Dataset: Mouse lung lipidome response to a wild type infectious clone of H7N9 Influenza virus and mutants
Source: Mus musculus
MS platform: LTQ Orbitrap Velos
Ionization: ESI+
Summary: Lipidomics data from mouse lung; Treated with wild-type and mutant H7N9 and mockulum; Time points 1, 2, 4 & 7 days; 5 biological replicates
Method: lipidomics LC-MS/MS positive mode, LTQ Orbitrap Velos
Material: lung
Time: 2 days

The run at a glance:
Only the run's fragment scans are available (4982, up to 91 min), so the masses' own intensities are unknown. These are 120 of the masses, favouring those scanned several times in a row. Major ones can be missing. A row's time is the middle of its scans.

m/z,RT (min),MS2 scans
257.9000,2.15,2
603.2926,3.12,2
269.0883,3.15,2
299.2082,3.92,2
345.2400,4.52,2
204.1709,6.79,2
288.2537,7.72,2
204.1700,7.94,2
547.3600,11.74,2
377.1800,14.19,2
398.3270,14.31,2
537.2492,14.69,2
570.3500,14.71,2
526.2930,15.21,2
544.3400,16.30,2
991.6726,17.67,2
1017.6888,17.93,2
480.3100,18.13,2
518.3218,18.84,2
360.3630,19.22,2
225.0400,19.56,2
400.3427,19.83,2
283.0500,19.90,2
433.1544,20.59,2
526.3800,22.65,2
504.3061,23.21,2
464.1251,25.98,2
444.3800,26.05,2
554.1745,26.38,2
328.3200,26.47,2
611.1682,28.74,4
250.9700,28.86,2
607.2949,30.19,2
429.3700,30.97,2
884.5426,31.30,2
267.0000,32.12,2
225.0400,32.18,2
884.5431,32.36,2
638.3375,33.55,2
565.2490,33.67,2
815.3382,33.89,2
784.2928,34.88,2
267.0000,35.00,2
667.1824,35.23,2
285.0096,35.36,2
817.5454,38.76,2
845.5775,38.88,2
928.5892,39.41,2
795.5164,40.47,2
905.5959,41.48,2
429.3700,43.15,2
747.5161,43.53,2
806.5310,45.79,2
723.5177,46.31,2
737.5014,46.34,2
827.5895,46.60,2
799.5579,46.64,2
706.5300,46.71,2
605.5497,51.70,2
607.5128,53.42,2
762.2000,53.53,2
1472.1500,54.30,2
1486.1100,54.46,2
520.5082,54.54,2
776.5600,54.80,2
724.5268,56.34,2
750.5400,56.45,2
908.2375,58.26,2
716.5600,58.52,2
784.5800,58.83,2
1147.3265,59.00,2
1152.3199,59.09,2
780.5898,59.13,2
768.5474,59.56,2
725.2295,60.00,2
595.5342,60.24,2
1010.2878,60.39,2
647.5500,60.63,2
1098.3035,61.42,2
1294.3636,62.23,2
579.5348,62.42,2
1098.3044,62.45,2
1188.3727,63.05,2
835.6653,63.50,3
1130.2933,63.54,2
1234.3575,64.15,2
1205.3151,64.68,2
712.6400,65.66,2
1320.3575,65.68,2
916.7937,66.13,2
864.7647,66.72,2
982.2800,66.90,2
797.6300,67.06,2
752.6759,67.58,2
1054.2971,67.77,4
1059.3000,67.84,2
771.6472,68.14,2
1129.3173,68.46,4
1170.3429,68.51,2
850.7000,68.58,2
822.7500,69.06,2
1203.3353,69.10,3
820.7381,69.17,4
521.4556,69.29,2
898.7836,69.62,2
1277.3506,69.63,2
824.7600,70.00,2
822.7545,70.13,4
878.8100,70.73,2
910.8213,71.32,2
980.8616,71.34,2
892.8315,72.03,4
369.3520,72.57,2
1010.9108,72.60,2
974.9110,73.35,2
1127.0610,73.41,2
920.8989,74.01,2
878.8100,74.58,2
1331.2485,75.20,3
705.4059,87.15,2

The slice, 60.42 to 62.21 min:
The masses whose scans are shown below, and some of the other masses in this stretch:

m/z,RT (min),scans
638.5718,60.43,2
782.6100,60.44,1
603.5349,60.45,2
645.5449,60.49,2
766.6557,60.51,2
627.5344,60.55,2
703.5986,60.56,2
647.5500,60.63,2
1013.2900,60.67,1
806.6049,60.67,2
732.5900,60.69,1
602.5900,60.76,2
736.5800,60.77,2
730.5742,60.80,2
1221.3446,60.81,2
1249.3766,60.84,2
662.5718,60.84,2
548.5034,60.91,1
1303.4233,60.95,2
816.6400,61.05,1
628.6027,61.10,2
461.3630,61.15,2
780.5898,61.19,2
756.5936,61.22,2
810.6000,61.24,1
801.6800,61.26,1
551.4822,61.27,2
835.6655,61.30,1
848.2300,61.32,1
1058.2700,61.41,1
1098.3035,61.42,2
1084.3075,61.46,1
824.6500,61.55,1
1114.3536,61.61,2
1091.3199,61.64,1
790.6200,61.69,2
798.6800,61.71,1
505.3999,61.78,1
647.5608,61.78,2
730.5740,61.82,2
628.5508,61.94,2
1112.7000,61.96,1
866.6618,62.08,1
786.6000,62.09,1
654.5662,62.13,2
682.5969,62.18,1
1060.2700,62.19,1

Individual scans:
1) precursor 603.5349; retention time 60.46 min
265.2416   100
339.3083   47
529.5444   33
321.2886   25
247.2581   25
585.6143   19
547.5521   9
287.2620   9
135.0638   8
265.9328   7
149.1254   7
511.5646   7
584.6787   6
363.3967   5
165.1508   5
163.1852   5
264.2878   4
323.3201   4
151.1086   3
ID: Ion formula probably C39H71O4+. Some main peaks are unassigned, so the spectrum may be mixed.

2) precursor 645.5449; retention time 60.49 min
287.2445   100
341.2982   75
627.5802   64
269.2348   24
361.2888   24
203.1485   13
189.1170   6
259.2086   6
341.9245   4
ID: The ion is C41H73O5+. This scan alone may not settle the call. Some main peaks are unassigned, so the spectrum may be mixed.

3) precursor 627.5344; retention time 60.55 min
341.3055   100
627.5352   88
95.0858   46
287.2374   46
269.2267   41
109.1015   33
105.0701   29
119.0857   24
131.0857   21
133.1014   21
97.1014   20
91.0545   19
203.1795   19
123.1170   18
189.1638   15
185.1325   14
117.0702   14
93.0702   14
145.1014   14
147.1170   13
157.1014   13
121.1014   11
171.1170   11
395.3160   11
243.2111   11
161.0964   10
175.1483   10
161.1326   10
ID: Ion formula probably C41H71O4+.
Annotated peaks: 627.5352 C41H71O4+ (precursor); 395.3160 C24H43O4+; 341.3055 C21H41O3+; 287.2374 C20H31O+; 269.2267 C20H29+; 243.2111 C18H27+; 203.1795 C15H23+; 189.1638 C14H21+; 185.1325 C14H17+; 175.1483 C13H19+; 171.1170 C13H15+; 161.1326 C12H17+; 161.0964 C11H13O+; 157.1014 C12H13+; 147.1170 C11H15+; 145.1014 C11H13+; 133.1014 C10H13+; 131.0857 C10H11+; 123.1170 C9H15+; 121.1014 C9H13+; 119.0857 C9H11+; 117.0702 C9H9+; 109.1015 C8H13+; 105.0701 C8H9+; 97.1014 C7H13+; 95.0858 C7H11+; 93.0702 C7H9+; 91.0545 C7H7+

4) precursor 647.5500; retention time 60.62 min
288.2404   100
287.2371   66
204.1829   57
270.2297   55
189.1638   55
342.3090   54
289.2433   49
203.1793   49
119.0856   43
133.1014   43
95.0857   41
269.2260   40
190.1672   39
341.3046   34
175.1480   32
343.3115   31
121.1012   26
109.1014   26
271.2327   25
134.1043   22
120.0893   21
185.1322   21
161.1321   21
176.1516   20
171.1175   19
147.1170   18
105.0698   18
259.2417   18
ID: Ion formula probably C41H73O5+. What was isolated is the M+2 isotope of that ion.

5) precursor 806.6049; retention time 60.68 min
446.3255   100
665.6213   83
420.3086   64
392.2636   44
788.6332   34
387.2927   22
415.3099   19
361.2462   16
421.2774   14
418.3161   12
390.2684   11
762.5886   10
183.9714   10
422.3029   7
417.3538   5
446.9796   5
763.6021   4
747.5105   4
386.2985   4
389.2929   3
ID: Ion formula probably C47H85NO7P+. This scan alone may not settle the call.
Annotated peaks: 763.6021 C46H84O6P+ loss of HNCO; 665.6213 C46H81O2+; 446.3255 C27H44NO4+; 422.3029 C21H45NO5P+; 421.2774 C31H35N+•; 417.3538 C31H45+; 415.3099 C26H41NO3+•; 387.2927 C28H37N+•

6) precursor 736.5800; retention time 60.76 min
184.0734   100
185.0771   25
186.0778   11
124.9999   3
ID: Tentatively the lipid PC O-32:0;O (C40H82NO8P, [M+H]+).
Annotated peaks: 184.0734 C5H15NO4P+

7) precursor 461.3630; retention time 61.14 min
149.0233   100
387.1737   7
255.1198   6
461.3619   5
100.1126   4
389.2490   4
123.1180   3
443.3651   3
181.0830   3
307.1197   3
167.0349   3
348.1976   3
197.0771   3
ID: Ion formula probably C29H49O4+. Another ion of the same compound would help confirm this.
Annotated peaks: 461.3619 C29H49O4+ (precursor); 149.0233 C8H5O3+

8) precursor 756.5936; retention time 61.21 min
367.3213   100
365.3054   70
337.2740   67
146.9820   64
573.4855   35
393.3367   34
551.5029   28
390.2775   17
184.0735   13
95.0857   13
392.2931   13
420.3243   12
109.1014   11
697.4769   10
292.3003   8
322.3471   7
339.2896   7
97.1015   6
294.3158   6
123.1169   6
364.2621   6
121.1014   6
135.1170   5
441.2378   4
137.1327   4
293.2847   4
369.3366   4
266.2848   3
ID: Ion formula probably C43H83NO7P+.
Annotated peaks: 573.4855 C37H65O4+; 551.5029 C35H67O4+; 420.3243 C22H47NO4P+; 393.3367 C25H45O3+; 392.2931 C20H43NO4P+; 390.2775 C20H41NO4P+; 367.3213 C23H43O3+; 365.3054 C23H41O3+; 339.2896 C21H39O3+; 337.2740 C21H37O3+; 322.3471 C22H44N+; 294.3158 C20H40N+; 292.3003 C20H38N+; 184.0735 C5H15NO4P+; 137.1327 C10H17+; 135.1170 C10H15+; 123.1169 C9H15+; 121.1014 C9H13+; 109.1014 C8H13+; 97.1015 C7H13+; 95.0857 C7H11+

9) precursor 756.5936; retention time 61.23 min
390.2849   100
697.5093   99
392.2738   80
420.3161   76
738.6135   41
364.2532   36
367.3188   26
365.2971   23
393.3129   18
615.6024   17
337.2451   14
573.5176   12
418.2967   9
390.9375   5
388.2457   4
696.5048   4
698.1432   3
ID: Ion formula probably C43H83NO7P+. This scan alone may not settle the call.

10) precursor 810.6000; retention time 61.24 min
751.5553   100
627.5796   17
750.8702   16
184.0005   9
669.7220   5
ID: Probably PC 38:4, C46H84NO8P, as [M+H]+.
Annotated peaks: 751.5553 C43H78NO7P+•; 184.0005 C3H7NO6P+

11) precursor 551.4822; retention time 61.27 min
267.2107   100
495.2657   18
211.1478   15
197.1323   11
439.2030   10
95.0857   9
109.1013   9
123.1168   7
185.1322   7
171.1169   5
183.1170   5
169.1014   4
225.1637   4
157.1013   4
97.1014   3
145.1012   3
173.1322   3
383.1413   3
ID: Ion formula probably C38H63O2+.
Ranked candidates for C38H62O2 [M+H]+: CCCCCCCCCCCCCCCCCC(=O)OCC=C(C)C=CC=C(C)C=CC1=C(C)C=CCC1(C)C (in silico) (0.18); not listed (0.82)
Annotated peaks: 267.2107 C20H27+; 211.1478 C16H19+; 197.1323 C15H17+; 185.1322 C14H17+; 183.1170 C14H15+; 171.1169 C13H15+; 169.1014 C13H13+; 123.1168 C9H15+; 109.1013 C8H13+; 95.0857 C7H11+

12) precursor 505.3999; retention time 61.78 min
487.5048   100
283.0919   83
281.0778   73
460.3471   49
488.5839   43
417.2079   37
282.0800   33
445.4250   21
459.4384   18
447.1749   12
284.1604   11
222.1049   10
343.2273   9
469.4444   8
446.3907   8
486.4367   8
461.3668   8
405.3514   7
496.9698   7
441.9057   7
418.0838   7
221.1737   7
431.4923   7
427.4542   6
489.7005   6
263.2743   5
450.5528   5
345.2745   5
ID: Reads as siloxane background ion. This scan alone may not settle the call.

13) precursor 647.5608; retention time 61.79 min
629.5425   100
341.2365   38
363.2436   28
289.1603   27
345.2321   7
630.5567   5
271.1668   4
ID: Ion formula probably C41H75O5+.

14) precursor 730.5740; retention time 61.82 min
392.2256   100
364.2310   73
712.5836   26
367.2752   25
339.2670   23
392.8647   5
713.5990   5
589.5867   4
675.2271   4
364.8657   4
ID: Ion formula probably C41H81NO7P+.

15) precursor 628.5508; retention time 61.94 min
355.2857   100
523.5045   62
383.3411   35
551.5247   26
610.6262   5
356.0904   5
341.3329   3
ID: Ion formula probably C37H74NO6+.
Annotated peaks: 355.2857 C21H39O4+

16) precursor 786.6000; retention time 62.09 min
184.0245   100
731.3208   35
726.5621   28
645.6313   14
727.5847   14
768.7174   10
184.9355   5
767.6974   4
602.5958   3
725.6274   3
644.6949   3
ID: Ion formula probably C44H85NO8P+.
Annotated peaks: 184.0245 C7H6NO5+

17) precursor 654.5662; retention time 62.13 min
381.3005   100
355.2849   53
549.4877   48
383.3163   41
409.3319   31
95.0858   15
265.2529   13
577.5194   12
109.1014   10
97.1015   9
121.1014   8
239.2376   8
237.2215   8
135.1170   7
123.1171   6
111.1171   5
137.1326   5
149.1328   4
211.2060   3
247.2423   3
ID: Ion formula probably C39H76NO6+.
Annotated peaks: 577.5194 C37H69O4+ loss of C2H7NO2; 549.4877 C35H65O4+; 409.3319 C25H45O4+; 383.3163 C23H43O4+; 381.3005 C23H41O4+; 355.2849 C21H39O4+; 265.2529 C18H33O+; 239.2376 C16H31O+; 237.2215 C16H29O+; 149.1328 C11H17+; 137.1326 C10H17+; 135.1170 C10H15+; 123.1171 C9H15+; 121.1014 C9H13+; 111.1171 C8H15+; 109.1014 C8H13+; 97.1015 C7H13+; 95.0858 C7H11+

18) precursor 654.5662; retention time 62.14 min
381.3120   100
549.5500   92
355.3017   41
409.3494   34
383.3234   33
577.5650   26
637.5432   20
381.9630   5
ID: The ion is C39H76NO6+. This scan alone may not settle the call.

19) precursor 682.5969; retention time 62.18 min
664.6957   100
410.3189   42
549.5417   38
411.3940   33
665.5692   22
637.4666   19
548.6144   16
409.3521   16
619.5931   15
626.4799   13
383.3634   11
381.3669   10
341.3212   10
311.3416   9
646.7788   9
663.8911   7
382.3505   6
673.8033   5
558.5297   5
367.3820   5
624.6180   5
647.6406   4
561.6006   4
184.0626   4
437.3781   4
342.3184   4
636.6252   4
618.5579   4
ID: Ion formula probably C41H80NO6+.

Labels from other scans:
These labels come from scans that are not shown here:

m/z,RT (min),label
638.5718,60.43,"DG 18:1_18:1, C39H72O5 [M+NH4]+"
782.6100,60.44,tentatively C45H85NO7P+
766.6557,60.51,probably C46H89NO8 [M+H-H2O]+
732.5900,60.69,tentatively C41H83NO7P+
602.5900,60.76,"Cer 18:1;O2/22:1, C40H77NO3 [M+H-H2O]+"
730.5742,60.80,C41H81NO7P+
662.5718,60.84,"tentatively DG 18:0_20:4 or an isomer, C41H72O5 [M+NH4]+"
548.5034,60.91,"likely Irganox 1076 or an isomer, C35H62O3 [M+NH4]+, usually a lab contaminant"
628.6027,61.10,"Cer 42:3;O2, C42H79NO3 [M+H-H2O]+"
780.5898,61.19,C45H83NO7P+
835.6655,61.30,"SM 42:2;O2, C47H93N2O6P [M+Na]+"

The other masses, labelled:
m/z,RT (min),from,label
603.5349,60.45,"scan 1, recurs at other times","tentatively C39H71O4+ (the spectrum may be mixed) (perhaps background, or a peak's tail)"
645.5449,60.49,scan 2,probably C41H73O5+ (the spectrum may be mixed)
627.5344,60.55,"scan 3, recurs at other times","tentatively C41H71O4+ (perhaps background, or a peak's tail)"
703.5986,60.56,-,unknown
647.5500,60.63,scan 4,perhaps an isotope peak of C41H73O5+
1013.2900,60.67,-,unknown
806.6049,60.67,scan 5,tentatively C47H85NO7P+
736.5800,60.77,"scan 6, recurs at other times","tentatively PC O-32:0;O, C40H82NO8P [M+H]+ (perhaps background, or a peak's tail)"
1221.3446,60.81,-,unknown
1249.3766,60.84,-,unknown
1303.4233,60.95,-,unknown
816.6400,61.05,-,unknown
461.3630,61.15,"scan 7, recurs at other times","tentatively C29H49O4+ (perhaps background, or a peak's tail)"
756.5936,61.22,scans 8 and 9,tentatively C43H83NO7P+
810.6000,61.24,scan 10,"likely PC 38:4, C46H84NO8P [M+H]+"
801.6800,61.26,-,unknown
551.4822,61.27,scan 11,tentatively C38H63O2+
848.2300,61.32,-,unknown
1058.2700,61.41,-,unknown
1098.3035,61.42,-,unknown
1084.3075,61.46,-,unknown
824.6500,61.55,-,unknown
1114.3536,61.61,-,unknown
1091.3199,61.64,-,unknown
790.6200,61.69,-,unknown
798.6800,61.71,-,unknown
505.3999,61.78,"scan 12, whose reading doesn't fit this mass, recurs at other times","unknown (perhaps background, or a peak's tail)"
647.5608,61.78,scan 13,tentatively C41H75O5+
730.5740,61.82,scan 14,tentatively C41H81NO7P+
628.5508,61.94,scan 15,tentatively C37H74NO6+
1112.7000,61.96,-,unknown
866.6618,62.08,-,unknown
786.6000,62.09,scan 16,tentatively C44H85NO8P+
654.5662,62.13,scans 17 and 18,tentatively C39H76NO6+
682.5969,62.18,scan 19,tentatively C41H80NO6+
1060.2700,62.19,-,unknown